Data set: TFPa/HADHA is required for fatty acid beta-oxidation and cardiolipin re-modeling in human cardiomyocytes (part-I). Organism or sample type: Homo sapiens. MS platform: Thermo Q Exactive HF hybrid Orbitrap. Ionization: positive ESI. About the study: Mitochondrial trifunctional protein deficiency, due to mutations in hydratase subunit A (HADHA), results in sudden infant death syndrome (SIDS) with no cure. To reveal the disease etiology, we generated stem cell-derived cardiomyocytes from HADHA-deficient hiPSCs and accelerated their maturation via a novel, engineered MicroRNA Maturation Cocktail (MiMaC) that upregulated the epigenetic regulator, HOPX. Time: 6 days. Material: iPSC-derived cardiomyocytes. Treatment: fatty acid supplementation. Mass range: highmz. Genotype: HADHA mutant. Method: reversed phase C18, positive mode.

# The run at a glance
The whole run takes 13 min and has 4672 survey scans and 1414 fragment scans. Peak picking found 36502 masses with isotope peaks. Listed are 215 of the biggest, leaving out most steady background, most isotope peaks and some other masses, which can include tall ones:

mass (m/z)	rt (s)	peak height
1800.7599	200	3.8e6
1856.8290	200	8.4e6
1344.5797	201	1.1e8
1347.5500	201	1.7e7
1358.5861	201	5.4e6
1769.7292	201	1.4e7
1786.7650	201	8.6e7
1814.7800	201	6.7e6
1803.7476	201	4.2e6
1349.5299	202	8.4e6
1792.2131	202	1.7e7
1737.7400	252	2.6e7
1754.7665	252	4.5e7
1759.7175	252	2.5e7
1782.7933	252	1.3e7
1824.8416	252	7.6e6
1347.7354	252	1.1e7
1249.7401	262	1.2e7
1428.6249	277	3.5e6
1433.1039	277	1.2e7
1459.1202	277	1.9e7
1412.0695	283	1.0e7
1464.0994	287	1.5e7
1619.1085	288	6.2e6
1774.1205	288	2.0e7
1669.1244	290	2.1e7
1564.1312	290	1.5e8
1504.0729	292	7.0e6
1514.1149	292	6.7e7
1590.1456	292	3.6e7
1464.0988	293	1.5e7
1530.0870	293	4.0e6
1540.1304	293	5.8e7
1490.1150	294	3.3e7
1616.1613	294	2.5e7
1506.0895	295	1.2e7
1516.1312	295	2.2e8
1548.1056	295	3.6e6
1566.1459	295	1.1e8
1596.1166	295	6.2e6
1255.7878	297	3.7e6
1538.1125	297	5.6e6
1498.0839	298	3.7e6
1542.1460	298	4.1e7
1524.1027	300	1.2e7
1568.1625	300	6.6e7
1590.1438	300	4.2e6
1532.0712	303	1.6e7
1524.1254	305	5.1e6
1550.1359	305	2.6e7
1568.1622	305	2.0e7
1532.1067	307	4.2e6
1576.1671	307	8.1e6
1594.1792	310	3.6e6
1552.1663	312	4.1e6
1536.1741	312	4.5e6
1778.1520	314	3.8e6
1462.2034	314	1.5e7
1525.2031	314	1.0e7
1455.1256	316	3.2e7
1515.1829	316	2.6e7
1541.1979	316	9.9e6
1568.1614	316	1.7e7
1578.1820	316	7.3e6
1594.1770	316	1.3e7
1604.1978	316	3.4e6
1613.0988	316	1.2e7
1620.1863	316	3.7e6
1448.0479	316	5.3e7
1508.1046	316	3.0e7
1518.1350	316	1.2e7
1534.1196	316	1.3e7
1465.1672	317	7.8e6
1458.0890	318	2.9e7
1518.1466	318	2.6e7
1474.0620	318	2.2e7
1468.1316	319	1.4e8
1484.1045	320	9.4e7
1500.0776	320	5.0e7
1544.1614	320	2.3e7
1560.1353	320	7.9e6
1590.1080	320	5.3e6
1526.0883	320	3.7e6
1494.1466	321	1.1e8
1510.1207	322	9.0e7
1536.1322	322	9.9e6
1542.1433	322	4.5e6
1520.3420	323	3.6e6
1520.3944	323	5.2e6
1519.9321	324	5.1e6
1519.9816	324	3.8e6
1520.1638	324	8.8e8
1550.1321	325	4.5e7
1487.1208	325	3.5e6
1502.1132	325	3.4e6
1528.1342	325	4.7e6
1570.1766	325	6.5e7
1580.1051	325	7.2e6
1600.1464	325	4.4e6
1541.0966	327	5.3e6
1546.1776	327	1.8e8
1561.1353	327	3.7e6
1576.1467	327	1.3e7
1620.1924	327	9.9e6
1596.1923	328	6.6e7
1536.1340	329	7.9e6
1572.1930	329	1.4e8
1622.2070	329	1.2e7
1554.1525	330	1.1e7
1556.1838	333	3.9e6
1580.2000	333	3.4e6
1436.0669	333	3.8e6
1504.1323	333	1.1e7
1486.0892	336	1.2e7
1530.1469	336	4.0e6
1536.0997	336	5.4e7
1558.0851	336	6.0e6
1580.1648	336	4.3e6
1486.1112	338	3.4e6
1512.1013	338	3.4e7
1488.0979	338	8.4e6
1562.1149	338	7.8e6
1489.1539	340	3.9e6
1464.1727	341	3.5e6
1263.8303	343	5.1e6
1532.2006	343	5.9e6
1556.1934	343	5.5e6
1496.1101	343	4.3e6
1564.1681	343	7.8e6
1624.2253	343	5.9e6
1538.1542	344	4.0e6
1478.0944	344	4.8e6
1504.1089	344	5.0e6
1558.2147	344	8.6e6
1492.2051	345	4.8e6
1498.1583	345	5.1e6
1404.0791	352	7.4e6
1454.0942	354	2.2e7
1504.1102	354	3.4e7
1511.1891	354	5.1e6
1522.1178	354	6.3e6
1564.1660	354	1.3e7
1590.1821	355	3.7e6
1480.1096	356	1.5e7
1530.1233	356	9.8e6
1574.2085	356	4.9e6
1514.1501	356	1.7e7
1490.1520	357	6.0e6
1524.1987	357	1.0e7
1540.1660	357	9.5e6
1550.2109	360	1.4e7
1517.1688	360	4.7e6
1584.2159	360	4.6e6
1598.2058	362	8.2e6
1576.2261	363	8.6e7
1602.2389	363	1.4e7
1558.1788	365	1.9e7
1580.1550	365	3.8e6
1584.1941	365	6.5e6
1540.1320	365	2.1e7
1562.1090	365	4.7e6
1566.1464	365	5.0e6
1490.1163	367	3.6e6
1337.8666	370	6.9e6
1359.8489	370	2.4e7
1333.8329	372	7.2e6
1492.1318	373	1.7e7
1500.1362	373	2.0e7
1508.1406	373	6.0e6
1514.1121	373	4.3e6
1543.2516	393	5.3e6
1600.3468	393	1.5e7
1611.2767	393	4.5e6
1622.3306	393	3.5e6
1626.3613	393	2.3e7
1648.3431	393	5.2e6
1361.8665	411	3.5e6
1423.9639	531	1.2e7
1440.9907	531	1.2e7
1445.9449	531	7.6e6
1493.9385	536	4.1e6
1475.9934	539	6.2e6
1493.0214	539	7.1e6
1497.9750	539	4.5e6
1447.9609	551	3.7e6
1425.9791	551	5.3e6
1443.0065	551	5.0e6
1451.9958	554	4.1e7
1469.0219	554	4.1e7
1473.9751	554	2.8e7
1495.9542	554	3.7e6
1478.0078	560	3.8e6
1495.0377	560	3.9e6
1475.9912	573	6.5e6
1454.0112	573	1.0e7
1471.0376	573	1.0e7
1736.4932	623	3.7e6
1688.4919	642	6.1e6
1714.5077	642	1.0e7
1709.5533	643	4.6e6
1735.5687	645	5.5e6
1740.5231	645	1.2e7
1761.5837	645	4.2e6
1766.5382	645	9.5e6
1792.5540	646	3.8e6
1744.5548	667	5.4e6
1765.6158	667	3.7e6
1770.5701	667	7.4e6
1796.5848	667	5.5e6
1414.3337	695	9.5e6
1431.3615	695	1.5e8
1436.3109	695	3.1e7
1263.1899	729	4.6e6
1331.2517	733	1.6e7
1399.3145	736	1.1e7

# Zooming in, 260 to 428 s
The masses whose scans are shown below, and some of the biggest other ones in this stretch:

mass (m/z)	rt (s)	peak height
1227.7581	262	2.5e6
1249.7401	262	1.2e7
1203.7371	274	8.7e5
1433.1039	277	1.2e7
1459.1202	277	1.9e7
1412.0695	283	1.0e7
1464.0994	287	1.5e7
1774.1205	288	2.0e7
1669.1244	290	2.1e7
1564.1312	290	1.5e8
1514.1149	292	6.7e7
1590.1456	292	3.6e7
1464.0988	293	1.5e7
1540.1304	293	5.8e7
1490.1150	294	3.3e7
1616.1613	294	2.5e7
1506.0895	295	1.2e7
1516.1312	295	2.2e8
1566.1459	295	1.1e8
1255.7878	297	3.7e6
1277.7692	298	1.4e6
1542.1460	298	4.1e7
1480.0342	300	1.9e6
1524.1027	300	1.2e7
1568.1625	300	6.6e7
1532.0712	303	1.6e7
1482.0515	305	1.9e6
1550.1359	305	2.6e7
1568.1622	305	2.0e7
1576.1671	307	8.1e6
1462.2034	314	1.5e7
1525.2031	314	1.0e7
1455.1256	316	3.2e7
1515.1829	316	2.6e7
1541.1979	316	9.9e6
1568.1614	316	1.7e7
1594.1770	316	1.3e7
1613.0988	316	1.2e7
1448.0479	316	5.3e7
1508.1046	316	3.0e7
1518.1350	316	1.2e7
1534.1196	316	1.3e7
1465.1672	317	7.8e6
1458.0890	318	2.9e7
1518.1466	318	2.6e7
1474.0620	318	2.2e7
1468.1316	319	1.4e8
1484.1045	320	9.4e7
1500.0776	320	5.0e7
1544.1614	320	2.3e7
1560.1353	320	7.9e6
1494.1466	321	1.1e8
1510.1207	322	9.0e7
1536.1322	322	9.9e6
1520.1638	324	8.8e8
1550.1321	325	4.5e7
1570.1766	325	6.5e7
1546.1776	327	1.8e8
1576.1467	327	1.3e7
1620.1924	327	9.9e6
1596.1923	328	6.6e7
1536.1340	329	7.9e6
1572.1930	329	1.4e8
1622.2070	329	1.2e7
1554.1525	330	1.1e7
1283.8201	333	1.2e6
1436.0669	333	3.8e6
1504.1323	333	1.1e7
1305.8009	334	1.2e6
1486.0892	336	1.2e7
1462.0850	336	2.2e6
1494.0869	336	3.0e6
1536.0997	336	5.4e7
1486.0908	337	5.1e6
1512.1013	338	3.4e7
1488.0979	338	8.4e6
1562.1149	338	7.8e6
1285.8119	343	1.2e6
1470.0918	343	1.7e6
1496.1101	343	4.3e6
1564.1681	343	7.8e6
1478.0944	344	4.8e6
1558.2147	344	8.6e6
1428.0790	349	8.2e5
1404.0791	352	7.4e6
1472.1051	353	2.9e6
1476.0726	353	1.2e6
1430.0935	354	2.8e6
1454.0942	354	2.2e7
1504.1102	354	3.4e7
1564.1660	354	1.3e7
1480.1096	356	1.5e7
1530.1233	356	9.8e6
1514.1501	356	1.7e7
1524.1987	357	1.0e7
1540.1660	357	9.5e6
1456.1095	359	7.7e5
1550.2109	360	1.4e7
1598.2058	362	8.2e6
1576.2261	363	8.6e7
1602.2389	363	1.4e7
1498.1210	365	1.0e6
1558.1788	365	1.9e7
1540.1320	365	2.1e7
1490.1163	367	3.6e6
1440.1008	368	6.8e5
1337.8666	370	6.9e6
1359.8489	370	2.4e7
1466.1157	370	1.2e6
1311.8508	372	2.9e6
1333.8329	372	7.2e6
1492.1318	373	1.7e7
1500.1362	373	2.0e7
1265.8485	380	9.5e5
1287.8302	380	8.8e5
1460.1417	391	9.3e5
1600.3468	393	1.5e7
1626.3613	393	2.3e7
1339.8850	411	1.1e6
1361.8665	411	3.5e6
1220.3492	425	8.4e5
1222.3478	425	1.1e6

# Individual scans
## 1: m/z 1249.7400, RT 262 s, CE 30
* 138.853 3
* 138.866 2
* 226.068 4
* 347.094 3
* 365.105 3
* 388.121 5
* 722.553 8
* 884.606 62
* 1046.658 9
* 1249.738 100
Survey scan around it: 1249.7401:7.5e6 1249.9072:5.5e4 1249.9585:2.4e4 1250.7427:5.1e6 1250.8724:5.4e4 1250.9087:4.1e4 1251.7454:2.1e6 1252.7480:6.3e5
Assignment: Tentatively CCCCCCCCCCCCCC=CC(O)C(COC1OC(CO)C(OC2OC(CO)C(OC3OC(CO)C(O)C(O)C3NC(C)=O)C(OC3OC(CO)C(O)C(O)C3O)C2O)C(O)C1O)NC(=O)CCCCCCCCCCCCCCC or a related isomer (C60H110N2O23, [M+Na]+). Likely class: Sphingolipids.
Peak formulas, by exact mass:
  226.068 C8H13NNaO5+
  388.121 C14H23NNaO10+
  1046.658 C52H97NNaO18+
  1249.738 C60H110N2NaO23+ (precursor)

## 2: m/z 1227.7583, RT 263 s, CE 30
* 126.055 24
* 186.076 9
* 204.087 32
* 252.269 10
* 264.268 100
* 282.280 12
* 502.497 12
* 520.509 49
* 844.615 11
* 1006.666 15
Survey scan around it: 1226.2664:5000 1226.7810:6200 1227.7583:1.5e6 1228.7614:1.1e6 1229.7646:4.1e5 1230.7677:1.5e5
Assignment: Comes out with scan 1, and the two masses fit one molecule, C60H110N2O23, as [M+Na]+ there and [M+H]+ here. That would make the ion C60H111N2O23+.
Ranked candidates for C60H110N2O23 [M+H]+:
  Gb4Cer d18:1/16:0, CCCCCCCCCCCCCC=CC(O)C(COC1OC(CO)C(OC2OC(CO)C(OC3OC(CO)C(O)C(OC4OC(CO)C(O)C(O)C4NC(C)=O)C3O)C(O)C2O)C(O)C1O)NC(=O)CCCCCCCCCCCCCCC (0.22)
  iGb4Cer d18:1/16:0, CCCCCCCCCCCCCC=CC(O)C(COC1OC(CO)C(OC2OC(CO)C(O)C(OC3OC(CO)C(O)C(OC4OC(CO)C(O)C(O)C4NC(C)=O)C3O)C2O)C(O)C1O)NC(=O)CCCCCCCCCCCCCCC (0.04)
  CCCCCCCCCCCCCC=CC(O)C(COC1OC(CO)C(OC2OC(CO)C(OC3OC(CO)C(O)C(O)C3NC(C)=O)C(OC3OC(CO)C(O)C(O)C3O)C2O)C(O)C1O)NC(=O)CCCCCCCCCCCCCCC (0.04)
  CCCCCCCCCCCCCC=CC(O)C(COC1OC(CO)C(OC2OC(COC3OC(CO)C(O)C(O)C3NC(C)=O)C(O)C(OC3OC(CO)C(O)C(O)C3O)C2O)C(O)C1O)NC(=O)CCCCCCCCCCCCCCC (0.04)
  not listed (0.66)
Peak formulas, by exact mass:
  126.055 C6H8NO2+
  186.076 C8H12NO4+
  204.087 C8H14NO5+
  252.269 C17H34N+
  264.268 C18H34N+
  282.280 C18H36NO+
  502.497 C34H64NO+
  844.615 C46H86NO12+
  1006.666 C52H96NO17+

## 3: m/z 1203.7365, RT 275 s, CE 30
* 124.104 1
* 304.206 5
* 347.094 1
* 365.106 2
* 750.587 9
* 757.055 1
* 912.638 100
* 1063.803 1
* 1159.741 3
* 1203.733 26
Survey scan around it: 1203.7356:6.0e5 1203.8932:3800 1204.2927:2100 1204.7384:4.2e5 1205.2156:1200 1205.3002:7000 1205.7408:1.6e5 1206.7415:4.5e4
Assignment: Ion C59H108N2NaO21+, likely [M+Na]+ of C59H108N2O21; structure open.
Peak formulas, by exact mass:
  304.206 C22H26N+
  1203.733 C59H108N2NaO21+ (precursor)

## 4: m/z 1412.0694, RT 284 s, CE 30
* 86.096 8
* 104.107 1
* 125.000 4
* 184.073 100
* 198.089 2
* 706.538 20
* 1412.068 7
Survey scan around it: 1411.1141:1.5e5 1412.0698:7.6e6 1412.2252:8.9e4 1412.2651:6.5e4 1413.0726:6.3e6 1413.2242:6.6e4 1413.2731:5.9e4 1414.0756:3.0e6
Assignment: Tentative composition C76H153N2O16P2+.
Peak formulas, by exact mass:
  86.096 C5H12N+
  184.073 C5H15NO4P+
  1412.068 C76H153N2O16P2+ (precursor)

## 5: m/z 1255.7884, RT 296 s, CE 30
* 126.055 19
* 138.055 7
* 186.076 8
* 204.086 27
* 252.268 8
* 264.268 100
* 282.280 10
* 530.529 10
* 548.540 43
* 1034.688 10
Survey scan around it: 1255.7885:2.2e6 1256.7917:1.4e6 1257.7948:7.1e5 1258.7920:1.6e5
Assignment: Tentatively GA1 d18:1/18:0, CCCCCCCCCCCCCC=CC(O)C(COC1OC(CO)C(OC2OC(CO)C(OC3OC(CO)C(O)C(OC4OC(CO)C(O)C(O)C4O)C3NC(C)=O)C(O)C2O)C(O)C1O)NC(=O)CCCCCCCCCCCCCCCCC or a related isomer (C62H114N2O23, [M+H]+). Likely class: Sphingolipids.
Peak formulas, by exact mass:
  126.055 C6H8NO2+
  138.055 C7H8NO2+
  186.076 C8H12NO4+
  204.086 C8H14NO5+
  252.268 C17H34N+
  264.268 C18H34N+
  282.280 C18H36NO+

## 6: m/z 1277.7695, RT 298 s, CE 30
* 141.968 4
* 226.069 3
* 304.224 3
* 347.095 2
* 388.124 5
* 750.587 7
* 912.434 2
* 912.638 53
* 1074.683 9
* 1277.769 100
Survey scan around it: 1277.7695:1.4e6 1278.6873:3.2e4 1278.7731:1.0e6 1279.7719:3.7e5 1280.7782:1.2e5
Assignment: Elutes with scan 5, and the two masses fit one molecule, C62H114N2O23, as [M+H]+ there and [M+Na]+ here. Going by this scan only: Tentatively CCCCCCCCCCCCCC=CC(O)C(COC1OC(CO)C(OC2OC(CO)C(OC3OC(CO)C(O)C(O)C3NC(C)=O)C(OC3OC(CO)C(O)C(O)C3O)C2O)C(O)C1O)NC(=O)CCCCCCCCCCCCCCCCC or a related isomer (C62H114N2O23, [M+Na]+). Likely class: Sphingolipids.
Peak formulas, by exact mass:
  226.069 C8H13NNaO5+
  304.224 C17H31NNaO2+
  388.124 C16H22NO10+
  1277.769 C62H114N2NaO23+ (precursor)

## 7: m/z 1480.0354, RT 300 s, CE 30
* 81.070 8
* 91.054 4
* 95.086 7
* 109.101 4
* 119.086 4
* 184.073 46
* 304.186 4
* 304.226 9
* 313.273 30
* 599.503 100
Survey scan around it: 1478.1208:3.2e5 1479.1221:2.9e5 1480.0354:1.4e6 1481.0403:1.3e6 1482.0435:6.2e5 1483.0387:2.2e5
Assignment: Low-mass fragments fit 95.086 C7H11+, 81.070 C6H9+. Formula: undetermined. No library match.

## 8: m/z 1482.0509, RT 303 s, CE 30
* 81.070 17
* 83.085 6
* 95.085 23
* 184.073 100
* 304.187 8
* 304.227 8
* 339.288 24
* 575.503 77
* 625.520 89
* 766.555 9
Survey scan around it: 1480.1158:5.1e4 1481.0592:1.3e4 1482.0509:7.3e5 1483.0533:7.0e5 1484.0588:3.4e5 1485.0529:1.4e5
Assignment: Low-mass fragments fit 95.085 C7H11+, 83.085 C6H11+, 81.070 C6H9+. Formula: undetermined. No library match.

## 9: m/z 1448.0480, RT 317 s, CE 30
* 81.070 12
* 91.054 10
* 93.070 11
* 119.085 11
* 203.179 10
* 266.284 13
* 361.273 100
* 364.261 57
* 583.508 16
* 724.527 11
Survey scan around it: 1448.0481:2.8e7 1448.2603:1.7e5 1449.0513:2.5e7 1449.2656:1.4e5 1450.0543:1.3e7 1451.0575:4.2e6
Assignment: Low-mass fragments fit 119.085 C9H11+, 93.070 C7H9+, 91.054 C7H7+, 81.070 C6H9+. Formula: undetermined. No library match.

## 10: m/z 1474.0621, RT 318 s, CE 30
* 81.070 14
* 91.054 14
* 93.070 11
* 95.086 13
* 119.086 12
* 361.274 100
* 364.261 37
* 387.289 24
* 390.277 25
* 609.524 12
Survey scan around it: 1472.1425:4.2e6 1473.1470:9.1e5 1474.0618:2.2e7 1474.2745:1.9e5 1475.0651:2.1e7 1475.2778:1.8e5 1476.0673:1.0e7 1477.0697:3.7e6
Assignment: Low-mass fragments fit 119.086 C9H11+, 95.086 C7H11+, 93.070 C7H9+, 91.054 C7H7+, 81.070 C6H9+. Formula: undetermined. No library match.

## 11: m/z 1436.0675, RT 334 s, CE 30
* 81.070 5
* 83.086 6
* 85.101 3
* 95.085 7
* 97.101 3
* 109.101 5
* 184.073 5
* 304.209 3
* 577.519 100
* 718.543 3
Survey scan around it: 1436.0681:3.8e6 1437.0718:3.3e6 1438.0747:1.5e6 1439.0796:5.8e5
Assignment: Low-mass fragments fit 109.101 C8H13+, 95.085 C7H11+, 83.086 C6H11+. Formula: undetermined. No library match.

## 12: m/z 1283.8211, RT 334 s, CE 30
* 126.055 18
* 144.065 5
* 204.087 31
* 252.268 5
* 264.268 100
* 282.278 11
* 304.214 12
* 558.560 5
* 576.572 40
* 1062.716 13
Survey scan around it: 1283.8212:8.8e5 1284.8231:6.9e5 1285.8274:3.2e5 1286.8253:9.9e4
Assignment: Tentatively GA1 d18:1/20:0, CCCCCCCCCCCCCC=CC(O)C(COC1OC(CO)C(OC2OC(CO)C(OC3OC(CO)C(O)C(OC4OC(CO)C(O)C(O)C4O)C3NC(C)=O)C(O)C2O)C(O)C1O)NC(=O)CCCCCCCCCCCCCCCCCCC or a related isomer (C64H118N2O23, [M+H]+). Likely class: Sphingolipids.
Peak formulas, by exact mass:
  126.055 C6H8NO2+
  144.065 C6H10NO3+
  204.087 C8H14NO5+
  252.268 C17H34N+
  264.268 C18H34N+
  282.278 C18H36NO+
  304.214 C18H28N2O2+•
  1062.716 C52H104NO20+

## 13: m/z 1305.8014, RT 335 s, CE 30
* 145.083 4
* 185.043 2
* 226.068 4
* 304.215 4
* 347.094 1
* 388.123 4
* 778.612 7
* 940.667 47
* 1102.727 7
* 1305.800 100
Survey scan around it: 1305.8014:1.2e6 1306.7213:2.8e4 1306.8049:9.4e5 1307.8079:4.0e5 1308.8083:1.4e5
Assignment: Comes out with scan 12, and the two masses fit one molecule, C64H118N2O23, as [M+H]+ there and [M+Na]+ here. From this scan alone: Tentatively CCCCCCCCCCCCCC=CC(O)C(COC1OC(CO)C(OC2OC(CO)C(O)C(OC3OC(CO)C(O)C(OC4OC(CO)C(O)C(O)C4O)C3NC(C)=O)C2O)C(O)C1O)NC(=O)CCCCCCCCCCCCCCCCCCC or a related isomer (C64H118N2O23, [M+Na]+).
Peak formulas, by exact mass:
  226.068 C8H13NNaO5+
  1305.800 C64H118N2NaO23+ (precursor)

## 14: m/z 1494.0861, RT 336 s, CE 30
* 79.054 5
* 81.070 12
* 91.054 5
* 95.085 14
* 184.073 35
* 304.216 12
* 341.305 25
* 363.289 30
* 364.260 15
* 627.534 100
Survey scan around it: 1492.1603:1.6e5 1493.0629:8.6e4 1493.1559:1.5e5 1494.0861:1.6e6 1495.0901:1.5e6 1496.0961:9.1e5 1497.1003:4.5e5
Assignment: Low-mass fragments fit 95.085 C7H11+, 91.054 C7H7+, 81.070 C6H9+, 79.054 C6H7+. Formula: undetermined. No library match.

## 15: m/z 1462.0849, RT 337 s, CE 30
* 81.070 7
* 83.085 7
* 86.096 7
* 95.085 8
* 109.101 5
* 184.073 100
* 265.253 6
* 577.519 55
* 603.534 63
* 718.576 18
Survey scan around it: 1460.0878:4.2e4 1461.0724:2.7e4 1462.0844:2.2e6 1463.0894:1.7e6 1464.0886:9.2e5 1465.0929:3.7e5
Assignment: Low-mass fragments fit 109.101 C8H13+, 95.085 C7H11+, 86.096 C5H12N+, 83.085 C6H11+, 81.070 C6H9+. Formula: undetermined. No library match.

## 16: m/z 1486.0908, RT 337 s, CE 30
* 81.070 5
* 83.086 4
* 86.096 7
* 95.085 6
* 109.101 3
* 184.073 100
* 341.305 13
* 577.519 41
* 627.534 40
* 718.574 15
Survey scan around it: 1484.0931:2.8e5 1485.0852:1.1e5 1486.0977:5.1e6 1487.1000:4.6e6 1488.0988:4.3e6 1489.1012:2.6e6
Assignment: Low-mass fragments fit 95.085 C7H11+, 86.096 C5H12N+. Formula: undetermined. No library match.

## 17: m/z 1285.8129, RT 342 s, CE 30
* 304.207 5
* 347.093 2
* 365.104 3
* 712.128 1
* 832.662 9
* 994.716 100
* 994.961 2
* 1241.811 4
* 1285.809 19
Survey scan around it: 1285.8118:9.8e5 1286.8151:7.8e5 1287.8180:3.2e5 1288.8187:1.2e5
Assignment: Ion C65H118N2NaO21+, likely [M+Na]+ of C65H118N2O21; structure open. Likely class: Sphingolipids.
Ranked candidates for C65H118N2O21 [M+Na]+:
  GM3 d18:1/24:1, CCCCCCCCC=CCCCCCCCCCCCCCC(=O)NC(COC1OC(CO)C(OC2OC(CO)C(O)C(OC3(C(=O)O)CC(O)C(NC(C)=O)C(C(O)C(O)CO)O3)C2O)C(O)C1O)C(O)C=CCCCCCCCCCCCCC (0.19)
  CCCCCC=CC=CCCCCCCCCCCCCC(=O)NC(COC1OC(CO)C(OC2OC(CO)C(O)C(OC3(C(=O)O)CC(O)C(NC(C)=O)C(C(O)C(O)CO)O3)C2O)C(O)C1O)C(O)CCCCCCCCCCCCCCCCC (0.06)
  CCCCCCC=CCCCCCCCCCC(=O)NC(COC1OC(CO)C(OC2OC(CO)C(O)C(OC3(C(=O)O)CC(O)C(NC(C)=O)C(C(O)C(O)CO)O3)C2O)C(O)C1O)C(O)C=CCCCCCCCCCCCCCCCCCCC (0.05)
  not listed (0.70)
Peak formulas, by exact mass:
  304.207 C22H26N+
  1285.809 C65H118N2NaO21+ (precursor)

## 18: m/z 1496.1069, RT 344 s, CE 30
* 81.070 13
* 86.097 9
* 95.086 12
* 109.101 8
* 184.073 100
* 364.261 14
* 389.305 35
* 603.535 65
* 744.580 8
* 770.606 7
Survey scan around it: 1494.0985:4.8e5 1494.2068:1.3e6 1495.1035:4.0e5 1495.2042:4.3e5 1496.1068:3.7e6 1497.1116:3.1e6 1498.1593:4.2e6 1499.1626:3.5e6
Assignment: Low-mass fragments fit 109.101 C8H13+, 95.086 C7H11+, 86.097 C5H12N+, 81.070 C6H9+. Formula: undetermined. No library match.

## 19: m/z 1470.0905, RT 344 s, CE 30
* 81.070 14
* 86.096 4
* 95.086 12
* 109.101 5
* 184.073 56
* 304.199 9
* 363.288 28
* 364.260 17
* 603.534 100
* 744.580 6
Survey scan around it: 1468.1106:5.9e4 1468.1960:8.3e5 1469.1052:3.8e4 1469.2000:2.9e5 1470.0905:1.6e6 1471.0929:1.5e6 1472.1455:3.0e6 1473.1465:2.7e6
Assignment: Low-mass fragments fit 95.086 C7H11+, 81.070 C6H9+. Formula: undetermined. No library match.

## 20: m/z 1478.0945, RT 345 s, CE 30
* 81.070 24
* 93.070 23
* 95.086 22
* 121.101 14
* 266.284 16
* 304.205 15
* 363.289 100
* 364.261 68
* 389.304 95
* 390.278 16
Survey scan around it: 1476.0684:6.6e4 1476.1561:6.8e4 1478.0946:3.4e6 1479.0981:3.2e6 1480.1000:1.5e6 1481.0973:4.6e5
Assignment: Low-mass fragments fit 121.101 C9H13+, 95.086 C7H11+, 93.070 C7H9+, 81.070 C6H9+. Formula: undetermined. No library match.

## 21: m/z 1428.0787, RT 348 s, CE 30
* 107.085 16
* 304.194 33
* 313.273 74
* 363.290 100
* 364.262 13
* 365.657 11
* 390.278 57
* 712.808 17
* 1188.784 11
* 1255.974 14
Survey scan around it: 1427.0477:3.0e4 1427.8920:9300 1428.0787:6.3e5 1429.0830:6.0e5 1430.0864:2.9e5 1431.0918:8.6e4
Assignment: Low-mass fragments fit 107.085 C8H11+. Formula: undetermined. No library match.

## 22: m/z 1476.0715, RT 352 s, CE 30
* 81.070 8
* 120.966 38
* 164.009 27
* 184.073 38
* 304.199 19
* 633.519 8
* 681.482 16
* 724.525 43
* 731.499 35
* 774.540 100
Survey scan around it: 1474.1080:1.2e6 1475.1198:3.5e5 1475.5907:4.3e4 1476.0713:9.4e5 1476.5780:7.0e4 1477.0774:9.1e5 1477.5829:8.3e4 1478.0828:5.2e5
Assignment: Low-mass fragments fit 81.070 C6H9+. Formula: undetermined. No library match.

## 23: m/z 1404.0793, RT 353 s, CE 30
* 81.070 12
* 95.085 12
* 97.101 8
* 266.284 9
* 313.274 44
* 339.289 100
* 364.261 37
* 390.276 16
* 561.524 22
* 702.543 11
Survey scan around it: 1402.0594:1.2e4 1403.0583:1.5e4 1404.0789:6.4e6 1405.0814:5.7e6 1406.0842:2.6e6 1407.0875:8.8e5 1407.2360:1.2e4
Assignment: Low-mass fragments fit 97.101 C7H13+, 95.085 C7H11+, 81.070 C6H9+. Formula: undetermined. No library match.

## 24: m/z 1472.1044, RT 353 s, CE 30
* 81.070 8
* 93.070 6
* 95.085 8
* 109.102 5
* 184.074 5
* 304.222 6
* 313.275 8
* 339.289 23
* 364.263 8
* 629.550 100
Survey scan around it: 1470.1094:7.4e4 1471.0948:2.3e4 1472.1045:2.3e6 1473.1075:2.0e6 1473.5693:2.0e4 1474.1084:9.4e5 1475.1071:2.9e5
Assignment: Low-mass fragments fit 109.102 C8H13+, 95.085 C7H11+, 93.070 C7H9+, 81.070 C6H9+. Formula: undetermined. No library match.

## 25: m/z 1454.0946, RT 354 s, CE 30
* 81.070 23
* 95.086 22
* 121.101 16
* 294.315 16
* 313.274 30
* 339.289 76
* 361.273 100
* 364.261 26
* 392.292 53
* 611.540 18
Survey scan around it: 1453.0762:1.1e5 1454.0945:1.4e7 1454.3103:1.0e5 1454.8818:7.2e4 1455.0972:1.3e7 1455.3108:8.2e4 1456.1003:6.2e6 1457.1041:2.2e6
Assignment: Low-mass fragments fit 121.101 C9H13+, 95.086 C7H11+, 81.070 C6H9+. Formula: undetermined. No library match.

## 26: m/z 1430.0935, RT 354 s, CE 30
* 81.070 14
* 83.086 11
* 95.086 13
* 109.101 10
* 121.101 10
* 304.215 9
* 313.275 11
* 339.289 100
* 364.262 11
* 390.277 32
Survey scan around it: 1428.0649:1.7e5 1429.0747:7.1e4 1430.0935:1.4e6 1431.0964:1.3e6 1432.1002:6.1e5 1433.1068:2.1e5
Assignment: Low-mass fragments fit 121.101 C9H13+, 109.101 C8H13+, 95.086 C7H11+, 83.086 C6H11+, 81.070 C6H9+. Formula: undetermined. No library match.

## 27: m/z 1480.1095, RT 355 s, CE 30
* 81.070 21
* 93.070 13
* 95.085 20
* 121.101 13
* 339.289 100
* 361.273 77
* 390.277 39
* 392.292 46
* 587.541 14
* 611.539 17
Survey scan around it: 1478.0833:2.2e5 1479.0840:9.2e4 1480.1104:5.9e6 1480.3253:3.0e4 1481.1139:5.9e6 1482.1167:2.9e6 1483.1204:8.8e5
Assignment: Low-mass fragments fit 121.101 C9H13+, 95.085 C7H11+, 93.070 C7H9+, 81.070 C6H9+. Formula: undetermined. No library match.

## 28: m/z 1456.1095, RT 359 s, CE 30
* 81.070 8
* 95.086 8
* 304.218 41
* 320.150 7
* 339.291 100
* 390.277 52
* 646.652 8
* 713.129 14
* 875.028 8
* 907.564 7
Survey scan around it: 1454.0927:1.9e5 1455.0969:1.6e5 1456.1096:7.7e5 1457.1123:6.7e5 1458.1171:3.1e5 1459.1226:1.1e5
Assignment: Low-mass fragments fit 95.086 C7H11+, 81.070 C6H9+. Formula: undetermined. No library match.

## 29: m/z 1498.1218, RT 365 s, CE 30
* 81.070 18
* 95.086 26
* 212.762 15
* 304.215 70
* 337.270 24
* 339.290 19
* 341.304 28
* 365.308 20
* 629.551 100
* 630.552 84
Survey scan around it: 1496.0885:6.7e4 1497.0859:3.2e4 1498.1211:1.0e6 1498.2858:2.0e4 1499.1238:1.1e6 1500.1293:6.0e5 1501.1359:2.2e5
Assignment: Low-mass fragments fit 95.086 C7H11+, 81.070 C6H9+. Formula: undetermined. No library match.

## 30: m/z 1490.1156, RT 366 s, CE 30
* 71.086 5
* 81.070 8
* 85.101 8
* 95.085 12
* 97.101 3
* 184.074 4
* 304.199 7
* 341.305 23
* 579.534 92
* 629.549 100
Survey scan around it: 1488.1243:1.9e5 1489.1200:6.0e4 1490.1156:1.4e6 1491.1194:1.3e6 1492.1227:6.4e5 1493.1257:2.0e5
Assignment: Low-mass fragments fit 95.085 C7H11+, 85.101 C6H13+, 81.070 C6H9+. Formula: undetermined. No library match.

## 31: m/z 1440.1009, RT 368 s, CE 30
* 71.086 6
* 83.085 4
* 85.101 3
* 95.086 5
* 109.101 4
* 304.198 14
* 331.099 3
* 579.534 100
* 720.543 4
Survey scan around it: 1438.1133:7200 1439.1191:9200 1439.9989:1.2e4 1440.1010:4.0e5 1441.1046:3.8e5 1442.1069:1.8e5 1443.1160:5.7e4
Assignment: Low-mass fragments fit 95.086 C7H11+, 71.086 C5H11+. Formula: undetermined. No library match.

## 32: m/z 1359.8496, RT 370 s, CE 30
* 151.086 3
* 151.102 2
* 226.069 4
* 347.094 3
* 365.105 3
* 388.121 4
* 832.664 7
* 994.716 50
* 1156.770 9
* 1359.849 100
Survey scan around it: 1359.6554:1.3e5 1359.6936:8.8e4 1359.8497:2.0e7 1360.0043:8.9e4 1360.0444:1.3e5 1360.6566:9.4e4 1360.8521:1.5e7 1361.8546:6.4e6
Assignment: Tentatively CCCCCCCCC=CCCCCCCCCCCCCCC(=O)NC(COC1OC(CO)C(OC2OC(CO)C(O)C(OC3OC(CO)C(O)C(OC4OC(CO)C(O)C(O)C4O)C3NC(C)=O)C2O)C(O)C1O)C(O)C=CCCCCCCCCCCCCC or a related isomer (C68H124N2O23, [M+Na]+).
Peak formulas, by exact mass:
  151.086 C8H11N2O+
  226.069 C8H13NNaO5+
  388.121 C14H23NNaO10+
  1359.849 C68H124N2NaO23+ (precursor)

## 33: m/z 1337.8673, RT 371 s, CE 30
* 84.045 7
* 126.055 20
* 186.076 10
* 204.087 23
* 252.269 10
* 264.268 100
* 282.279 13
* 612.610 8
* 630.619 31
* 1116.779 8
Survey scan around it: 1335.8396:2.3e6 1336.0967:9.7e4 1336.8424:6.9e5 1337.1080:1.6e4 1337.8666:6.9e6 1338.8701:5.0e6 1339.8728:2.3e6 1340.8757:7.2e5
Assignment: Appears at about the same time as scan 32, and together they fit one molecule, C68H124N2O23, as [M+Na]+ there and [M+H]+ here. So this ion is probably C68H125N2O23+.
Ranked candidates for C68H124N2O23 [M+H]+:
  Gb4Cer d18:1/24:1, CCCCCCCCC=CCCCCCCCCCCCCCC(=O)NC(COC1OC(CO)C(OC2OC(CO)C(OC3OC(CO)C(O)C(OC4OC(CO)C(O)C(O)C4NC(C)=O)C3O)C(O)C2O)C(O)C1O)C(O)C=CCCCCCCCCCCCCC (0.11)
  GA1 d18:1/24:1, CCCCCCCCC=CCCCCCCCCCCCCCC(=O)NC(COC1OC(CO)C(OC2OC(CO)C(OC3OC(CO)C(O)C(OC4OC(CO)C(O)C(O)C4O)C3NC(C)=O)C(O)C2O)C(O)C1O)C(O)C=CCCCCCCCCCCCCC (0.03)
  not listed (0.86)
Peak formulas, by exact mass:
  84.045 C4H6NO+
  126.055 C6H8NO2+
  186.076 C8H12NO4+
  204.087 C8H14NO5+
  252.269 C17H34N+
  264.268 C18H34N+
  282.279 C18H36NO+
  1116.779 C60H110NO17+

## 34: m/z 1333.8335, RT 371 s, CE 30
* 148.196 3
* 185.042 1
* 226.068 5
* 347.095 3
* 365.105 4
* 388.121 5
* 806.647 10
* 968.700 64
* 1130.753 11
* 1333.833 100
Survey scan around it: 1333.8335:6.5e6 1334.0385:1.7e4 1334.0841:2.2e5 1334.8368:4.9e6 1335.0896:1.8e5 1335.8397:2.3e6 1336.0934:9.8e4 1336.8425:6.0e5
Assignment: Tentatively CCCCCCCCCCCCCC=CC(O)C(COC1OC(CO)C(OC2OC(CO)C(O)C(OC3OC(CO)C(O)C(OC4OC(CO)C(O)C(O)C4O)C3NC(C)=O)C2O)C(O)C1O)NC(=O)CCCCCCCCCCCCCCCCCCCCC or a related isomer (C66H122N2O23, [M+Na]+).
Peak formulas, by exact mass:
  226.068 C8H13NNaO5+
  388.121 C14H23NNaO10+
  1130.753 C58H109NNaO18+
  1333.833 C66H122N2NaO23+ (precursor)

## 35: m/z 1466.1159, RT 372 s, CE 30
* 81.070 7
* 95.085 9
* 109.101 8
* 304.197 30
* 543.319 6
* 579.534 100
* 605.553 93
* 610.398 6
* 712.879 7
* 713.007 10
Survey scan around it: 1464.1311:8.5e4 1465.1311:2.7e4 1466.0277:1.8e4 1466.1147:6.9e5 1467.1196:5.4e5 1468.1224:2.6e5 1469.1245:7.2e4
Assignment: Low-mass fragments fit 109.101 C8H13+, 95.085 C7H11+, 81.070 C6H9+. Formula: undetermined. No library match.

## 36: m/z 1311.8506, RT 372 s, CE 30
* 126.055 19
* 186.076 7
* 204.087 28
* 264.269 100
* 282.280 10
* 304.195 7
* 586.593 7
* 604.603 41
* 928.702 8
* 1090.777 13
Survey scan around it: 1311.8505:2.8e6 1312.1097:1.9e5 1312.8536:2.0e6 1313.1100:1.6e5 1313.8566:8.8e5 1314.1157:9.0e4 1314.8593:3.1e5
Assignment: Elutes with scan 34, and together they fit one molecule, C66H122N2O23, as [M+Na]+ there and [M+H]+ here. Tentatively GA1 d18:1/22:0, CCCCCCCCCCCCCC=CC(O)C(COC1OC(CO)C(OC2OC(CO)C(OC3OC(CO)C(O)C(OC4OC(CO)C(O)C(O)C4O)C3NC(C)=O)C(O)C2O)C(O)C1O)NC(=O)CCCCCCCCCCCCCCCCCCCCC or a related isomer (C66H122N2O23, [M+H]+). Likely class: Sphingolipids.
Peak formulas, by exact mass:
  126.055 C6H8NO2+
  186.076 C8H12NO4+
  204.087 C8H14NO5+
  264.269 C18H34N+
  282.280 C18H36NO+
  1090.777 C55H112NO19+

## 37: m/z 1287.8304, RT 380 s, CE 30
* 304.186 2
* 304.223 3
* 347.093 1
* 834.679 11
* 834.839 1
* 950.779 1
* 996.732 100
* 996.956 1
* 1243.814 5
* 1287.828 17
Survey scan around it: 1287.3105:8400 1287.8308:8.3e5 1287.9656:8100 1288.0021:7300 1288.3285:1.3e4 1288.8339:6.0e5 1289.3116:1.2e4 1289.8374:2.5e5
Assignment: Ion C65H120N2NaO21+, likely [M+Na]+ of C65H120N2O21; structure open. Likely class: Sphingolipids.
Ranked candidates for C65H120N2O21 [M+Na]+:
  GM3 d18:1/24:0, CCCCCCCCCCCCCC=CC(O)C(COC1OC(CO)C(OC2OC(CO)C(O)C(OC3(C(=O)O)CC(O)C(NC(C)=O)C(C(O)C(O)CO)O3)C2O)C(O)C1O)NC(=O)CCCCCCCCCCCCCCCCCCCCCCC (0.14)
  CCCCCCCCCCCCCCCCCCCCCC=CC(O)C(COC1OC(CO)C(OC2OC(CO)C(O)C(OC3(C(=O)O)CC(O)C(NC(C)=O)C(C(O)C(O)CO)O3)C2O)C(O)C1O)NC(=O)CCCCCCCCCCCCCCC (0.05)
  CCCCCCCCCCCCCCCCCCCC=CC(O)C(COC1OC(CO)C(OC2OC(CO)C(O)C(OC3(C(=O)O)CC(O)C(NC(C)=O)C(C(O)C(O)CO)O3)C2O)C(O)C1O)NC(=O)CCCCCCCCCCCCCCCCC (0.04)
  GM3 d20:1/22:0, CCCCCCCCCCCCCCCC=CC(O)C(COC1OC(CO)C(OC2OC(CO)C(O)C(OC3(C(=O)O)CC(O)C(NC(C)=O)C(C(O)C(O)CO)O3)C2O)C(O)C1O)NC(=O)CCCCCCCCCCCCCCCCCCCCC (0.03)
  not listed (0.74)

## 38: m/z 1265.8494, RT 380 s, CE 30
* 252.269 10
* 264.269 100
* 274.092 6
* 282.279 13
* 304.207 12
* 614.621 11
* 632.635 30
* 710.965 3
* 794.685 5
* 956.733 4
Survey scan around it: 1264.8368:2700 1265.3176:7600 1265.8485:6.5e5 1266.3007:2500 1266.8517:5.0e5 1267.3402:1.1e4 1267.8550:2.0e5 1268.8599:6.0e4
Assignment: Elutes with scan 37, and together they fit one molecule, C65H120N2O21, as [M+Na]+ there and [M+H]+ here. Tentatively GM3 d18:1/24:0, CCCCCCCCCCCCCC=CC(O)C(COC1OC(CO)C(OC2OC(CO)C(O)C(OC3(C(=O)O)CC(O)C(NC(C)=O)C(C(O)C(O)CO)O3)C2O)C(O)C1O)NC(=O)CCCCCCCCCCCCCCCCCCCCCCC or a related isomer (C65H120N2O21, [M+H]+). Likely class: Sphingolipids.
Peak formulas, by exact mass:
  252.269 C17H34N+
  264.269 C18H34N+
  274.092 C11H16NO7+
  282.279 C18H36NO+
  304.207 C22H26N+
  794.685 C48H92NO7+

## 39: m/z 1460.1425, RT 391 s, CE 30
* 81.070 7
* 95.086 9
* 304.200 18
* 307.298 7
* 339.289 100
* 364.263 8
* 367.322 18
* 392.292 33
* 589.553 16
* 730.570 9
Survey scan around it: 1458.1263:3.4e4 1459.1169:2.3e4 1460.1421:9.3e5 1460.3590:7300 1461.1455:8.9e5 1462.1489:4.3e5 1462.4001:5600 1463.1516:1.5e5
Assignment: Low-mass fragments fit 95.086 C7H11+, 81.070 C6H9+. Formula: undetermined. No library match.

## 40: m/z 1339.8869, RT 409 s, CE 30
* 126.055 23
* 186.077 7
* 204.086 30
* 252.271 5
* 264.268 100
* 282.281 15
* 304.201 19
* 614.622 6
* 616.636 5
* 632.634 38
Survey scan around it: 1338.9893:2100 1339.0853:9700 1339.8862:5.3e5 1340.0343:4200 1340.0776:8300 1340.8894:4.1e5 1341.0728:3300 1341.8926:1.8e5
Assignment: Tentatively CCCCCCCCCCCCCC=CC(O)C(COC1OC(CO)C(OC2OC(CO)C(O)C(OC3OC(CO)C(O)C(OC4OC(CO)C(O)C(O)C4O)C3NC(C)=O)C2O)C(O)C1O)NC(=O)CCCCCCCCCCCCCCCCCCCCCCC or a related isomer (C68H126N2O23, [M+H]+). This ion alone may not settle the call.
Peak formulas, by exact mass:
  126.055 C6H8NO2+
  186.077 C8H12NO4+
  204.086 C8H14NO5+
  264.268 C18H34N+

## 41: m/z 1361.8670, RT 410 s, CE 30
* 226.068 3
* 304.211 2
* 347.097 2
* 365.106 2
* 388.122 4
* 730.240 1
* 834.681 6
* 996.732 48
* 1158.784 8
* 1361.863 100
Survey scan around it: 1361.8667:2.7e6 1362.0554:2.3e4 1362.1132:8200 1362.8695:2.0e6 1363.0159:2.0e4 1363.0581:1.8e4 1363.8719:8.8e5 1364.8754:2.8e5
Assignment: Appears at about the same time as scan 40, and together they fit one molecule, C68H126N2O23, as [M+H]+ there and [M+Na]+ here. That would make the ion C68H126N2NaO23+.
Ranked candidates for C68H126N2O23 [M+Na]+:
  iGb4Cer d18:1/24:0, CCCCCCCCCCCCCC=CC(O)C(COC1OC(CO)C(OC2OC(CO)C(O)C(OC3OC(CO)C(O)C(OC4OC(CO)C(O)C(O)C4NC(C)=O)C3O)C2O)C(O)C1O)NC(=O)CCCCCCCCCCCCCCCCCCCCCCC (0.05)
  Gb4Cer d18:1/24:0, CCCCCCCCCCCCCC=CC(O)C(COC1OC(CO)C(OC2OC(CO)C(OC3OC(CO)C(O)C(OC4OC(CO)C(O)C(O)C4NC(C)=O)C3O)C(O)C2O)C(O)C1O)NC(=O)CCCCCCCCCCCCCCCCCCCCCCC (0.05)
  not listed (0.90)
Peak formulas, by exact mass:
  226.068 C8H13NNaO5+
  388.122 C14H23NNaO10+
  1158.784 C60H113NNaO18+
  1361.863 C68H126N2NaO23+ (precursor)

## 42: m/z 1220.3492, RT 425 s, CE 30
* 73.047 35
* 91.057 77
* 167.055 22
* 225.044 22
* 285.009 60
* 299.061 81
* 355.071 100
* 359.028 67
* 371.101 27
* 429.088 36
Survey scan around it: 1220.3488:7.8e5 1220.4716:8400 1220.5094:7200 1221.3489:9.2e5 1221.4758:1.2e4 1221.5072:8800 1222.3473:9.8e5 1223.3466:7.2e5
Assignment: Likely siloxane background ion.

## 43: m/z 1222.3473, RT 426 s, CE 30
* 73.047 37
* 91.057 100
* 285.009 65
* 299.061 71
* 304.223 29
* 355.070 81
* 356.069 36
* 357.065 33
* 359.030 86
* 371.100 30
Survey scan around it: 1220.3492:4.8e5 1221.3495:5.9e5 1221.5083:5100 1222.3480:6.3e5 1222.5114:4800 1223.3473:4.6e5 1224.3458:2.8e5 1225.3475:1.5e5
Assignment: Likely siloxane background ion.

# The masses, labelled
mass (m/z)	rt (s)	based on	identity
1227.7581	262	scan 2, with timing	probably [M+H]+ of the molecule that gives 1249.7401 (C60H110N2O23)
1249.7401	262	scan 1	tentatively CCCCCCCCCCCCCC=CC(O)C(COC1OC(CO)C(OC2OC(CO)C(OC3OC(CO)C(O)C(O)C3NC(C)=O)C(OC3OC(CO)C(O)C(O)C3O)C2O)C(O)C1O)NC(=O)CCCCCCCCCCCCCCC or an isomer, C60H110N2O23 [M+Na]+
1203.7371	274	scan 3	probably C59H108N2O21 [M+Na]+
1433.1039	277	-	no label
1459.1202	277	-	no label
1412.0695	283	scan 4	tentatively C76H153N2O16P2+
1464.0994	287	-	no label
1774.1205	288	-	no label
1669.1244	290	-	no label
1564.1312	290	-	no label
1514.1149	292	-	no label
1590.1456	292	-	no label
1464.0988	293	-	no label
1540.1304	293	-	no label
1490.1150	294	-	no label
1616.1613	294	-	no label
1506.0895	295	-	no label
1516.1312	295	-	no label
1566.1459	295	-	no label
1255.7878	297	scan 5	tentatively GA1 d18:1/18:0 or an isomer, C62H114N2O23 [M+H]+
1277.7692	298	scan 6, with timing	tentatively CCCCCCCCCCCCCC=CC(O)C(COC1OC(CO)C(OC2OC(CO)C(OC3OC(CO)C(O)C(O)C3NC(C)=O)C(OC3OC(CO)C(O)C(O)C3O)C2O)C(O)C1O)NC(=O)CCCCCCCCCCCCCCCCC or an isomer, C62H114N2O23 [M+Na]+, though it may just be [M+Na]+ of the molecule that gives 1255.7878 (tentatively GA1 d18:1/18:0 or an isomer)
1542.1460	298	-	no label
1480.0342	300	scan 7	no label
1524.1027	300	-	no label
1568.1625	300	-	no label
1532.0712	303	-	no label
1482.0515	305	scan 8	no label
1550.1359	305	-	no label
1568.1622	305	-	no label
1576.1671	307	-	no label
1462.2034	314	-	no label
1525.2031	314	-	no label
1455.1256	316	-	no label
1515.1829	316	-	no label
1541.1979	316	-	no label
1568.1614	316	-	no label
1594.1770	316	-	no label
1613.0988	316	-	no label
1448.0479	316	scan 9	no label
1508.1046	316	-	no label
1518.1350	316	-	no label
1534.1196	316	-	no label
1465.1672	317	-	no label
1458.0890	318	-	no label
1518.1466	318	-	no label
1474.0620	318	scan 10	no label
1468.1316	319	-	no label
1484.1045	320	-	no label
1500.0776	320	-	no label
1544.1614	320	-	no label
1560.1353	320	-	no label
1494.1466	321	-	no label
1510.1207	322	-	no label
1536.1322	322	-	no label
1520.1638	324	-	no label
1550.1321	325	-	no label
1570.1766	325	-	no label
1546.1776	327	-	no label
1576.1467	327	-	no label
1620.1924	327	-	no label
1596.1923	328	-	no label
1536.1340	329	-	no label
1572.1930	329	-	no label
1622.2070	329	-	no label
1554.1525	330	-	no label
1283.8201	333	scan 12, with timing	probably [M+H]+ of the molecule that gives 1305.8009 (C64H118N2O23)
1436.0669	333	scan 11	no label
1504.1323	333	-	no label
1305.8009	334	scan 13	tentatively CCCCCCCCCCCCCC=CC(O)C(COC1OC(CO)C(OC2OC(CO)C(O)C(OC3OC(CO)C(O)C(OC4OC(CO)C(O)C(O)C4O)C3NC(C)=O)C2O)C(O)C1O)NC(=O)CCCCCCCCCCCCCCCCCCC or an isomer, C64H118N2O23 [M+Na]+
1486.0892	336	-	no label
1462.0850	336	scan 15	no label
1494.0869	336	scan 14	no label
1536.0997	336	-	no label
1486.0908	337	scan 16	no label
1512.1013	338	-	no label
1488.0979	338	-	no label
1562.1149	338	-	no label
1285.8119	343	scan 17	probably C65H118N2O21 [M+Na]+
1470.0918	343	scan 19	no label
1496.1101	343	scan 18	no label
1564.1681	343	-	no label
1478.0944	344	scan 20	no label
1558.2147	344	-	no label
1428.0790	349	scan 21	no label
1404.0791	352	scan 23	no label
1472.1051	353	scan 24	no label
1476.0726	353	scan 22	no label
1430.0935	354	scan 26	no label
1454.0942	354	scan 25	no label
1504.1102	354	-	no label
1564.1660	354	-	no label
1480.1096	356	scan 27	no label
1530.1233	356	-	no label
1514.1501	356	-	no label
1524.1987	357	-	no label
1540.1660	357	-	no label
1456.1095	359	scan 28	no label
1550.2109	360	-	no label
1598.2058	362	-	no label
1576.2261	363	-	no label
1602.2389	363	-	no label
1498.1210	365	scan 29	no label
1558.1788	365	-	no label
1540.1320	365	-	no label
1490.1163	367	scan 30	no label
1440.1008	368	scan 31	no label
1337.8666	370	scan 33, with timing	probably [M+H]+ of the molecule that gives 1359.8489 (C68H124N2O23)
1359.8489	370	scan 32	tentatively CCCCCCCCC=CCCCCCCCCCCCCCC(=O)NC(COC1OC(CO)C(OC2OC(CO)C(O)C(OC3OC(CO)C(O)C(OC4OC(CO)C(O)C(O)C4O)C3NC(C)=O)C2O)C(O)C1O)C(O)C=CCCCCCCCCCCCCC or an isomer, C68H124N2O23 [M+Na]+
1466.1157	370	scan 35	no label
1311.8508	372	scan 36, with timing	probably [M+H]+ of the molecule that gives 1333.8329 (C66H122N2O23)
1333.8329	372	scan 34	tentatively CCCCCCCCCCCCCC=CC(O)C(COC1OC(CO)C(OC2OC(CO)C(O)C(OC3OC(CO)C(O)C(OC4OC(CO)C(O)C(O)C4O)C3NC(C)=O)C2O)C(O)C1O)NC(=O)CCCCCCCCCCCCCCCCCCCCC or an isomer, C66H122N2O23 [M+Na]+
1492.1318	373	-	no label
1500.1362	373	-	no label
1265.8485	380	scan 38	tentatively GM3 d18:1/24:0 or an isomer, C65H120N2O21 [M+H]+
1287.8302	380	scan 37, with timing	probably [M+Na]+ of the molecule that gives 1265.8485 (tentatively GM3 d18:1/24:0 or an isomer)
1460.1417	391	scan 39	no label
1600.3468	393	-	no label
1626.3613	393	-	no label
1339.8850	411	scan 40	tentatively CCCCCCCCCCCCCC=CC(O)C(COC1OC(CO)C(OC2OC(CO)C(O)C(OC3OC(CO)C(O)C(OC4OC(CO)C(O)C(O)C4O)C3NC(C)=O)C2O)C(O)C1O)NC(=O)CCCCCCCCCCCCCCCCCCCCCCC or an isomer, C68H126N2O23 [M+H]+
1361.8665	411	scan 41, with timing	probably [M+Na]+ of the molecule that gives 1339.8850 (C68H126N2O23)
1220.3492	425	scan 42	probably a siloxane background ion
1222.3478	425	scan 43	probably a siloxane background ion

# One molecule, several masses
- At 262 s, 2 masses probably come from one molecule, tentatively CCCCCCCCCCCCCC=CC(O)C(COC1OC(CO)C(OC2OC(CO)C(OC3OC(CO)C(O)C(O)C3NC(C)=O)C(OC3OC(CO)C(O)C(O)C3O)C2O)C(O)C1O)NC(=O)CCCCCCCCCCCCCCC or an isomer (C60H110N2O23): 1249.7401 [M+Na]+ and 1227.7581 [M+H]+.
- At 334 s, 2 masses probably come from one molecule, tentatively CCCCCCCCCCCCCC=CC(O)C(COC1OC(CO)C(OC2OC(CO)C(O)C(OC3OC(CO)C(O)C(OC4OC(CO)C(O)C(O)C4O)C3NC(C)=O)C2O)C(O)C1O)NC(=O)CCCCCCCCCCCCCCCCCCC or an isomer (C64H118N2O23): 1305.8009 [M+Na]+ and 1283.8201 [M+H]+.
- At 370 s, 2 masses probably come from one molecule, tentatively CCCCCCCCC=CCCCCCCCCCCCCCC(=O)NC(COC1OC(CO)C(OC2OC(CO)C(O)C(OC3OC(CO)C(O)C(OC4OC(CO)C(O)C(O)C4O)C3NC(C)=O)C2O)C(O)C1O)C(O)C=CCCCCCCCCCCCCC or an isomer (C68H124N2O23): 1359.8489 [M+Na]+ and 1337.8666 [M+H]+.
- At 372 s, 2 masses probably come from one molecule, tentatively CCCCCCCCCCCCCC=CC(O)C(COC1OC(CO)C(OC2OC(CO)C(O)C(OC3OC(CO)C(O)C(OC4OC(CO)C(O)C(O)C4O)C3NC(C)=O)C2O)C(O)C1O)NC(=O)CCCCCCCCCCCCCCCCCCCCC or an isomer (C66H122N2O23): 1333.8329 [M+Na]+ and 1311.8508 [M+H]+.
- At 380 s, 2 masses probably come from one molecule, tentatively GM3 d18:1/24:0 or an isomer (C65H120N2O21): 1265.8485 [M+H]+ and 1287.8302 [M+Na]+.
- At 411 s, 2 masses probably come from one molecule, tentatively CCCCCCCCCCCCCC=CC(O)C(COC1OC(CO)C(OC2OC(CO)C(O)C(OC3OC(CO)C(O)C(OC4OC(CO)C(O)C(O)C4O)C3NC(C)=O)C2O)C(O)C1O)NC(=O)CCCCCCCCCCCCCCCCCCCCCCC or an isomer (C68H126N2O23): 1339.8850 [M+H]+ and 1361.8665 [M+Na]+.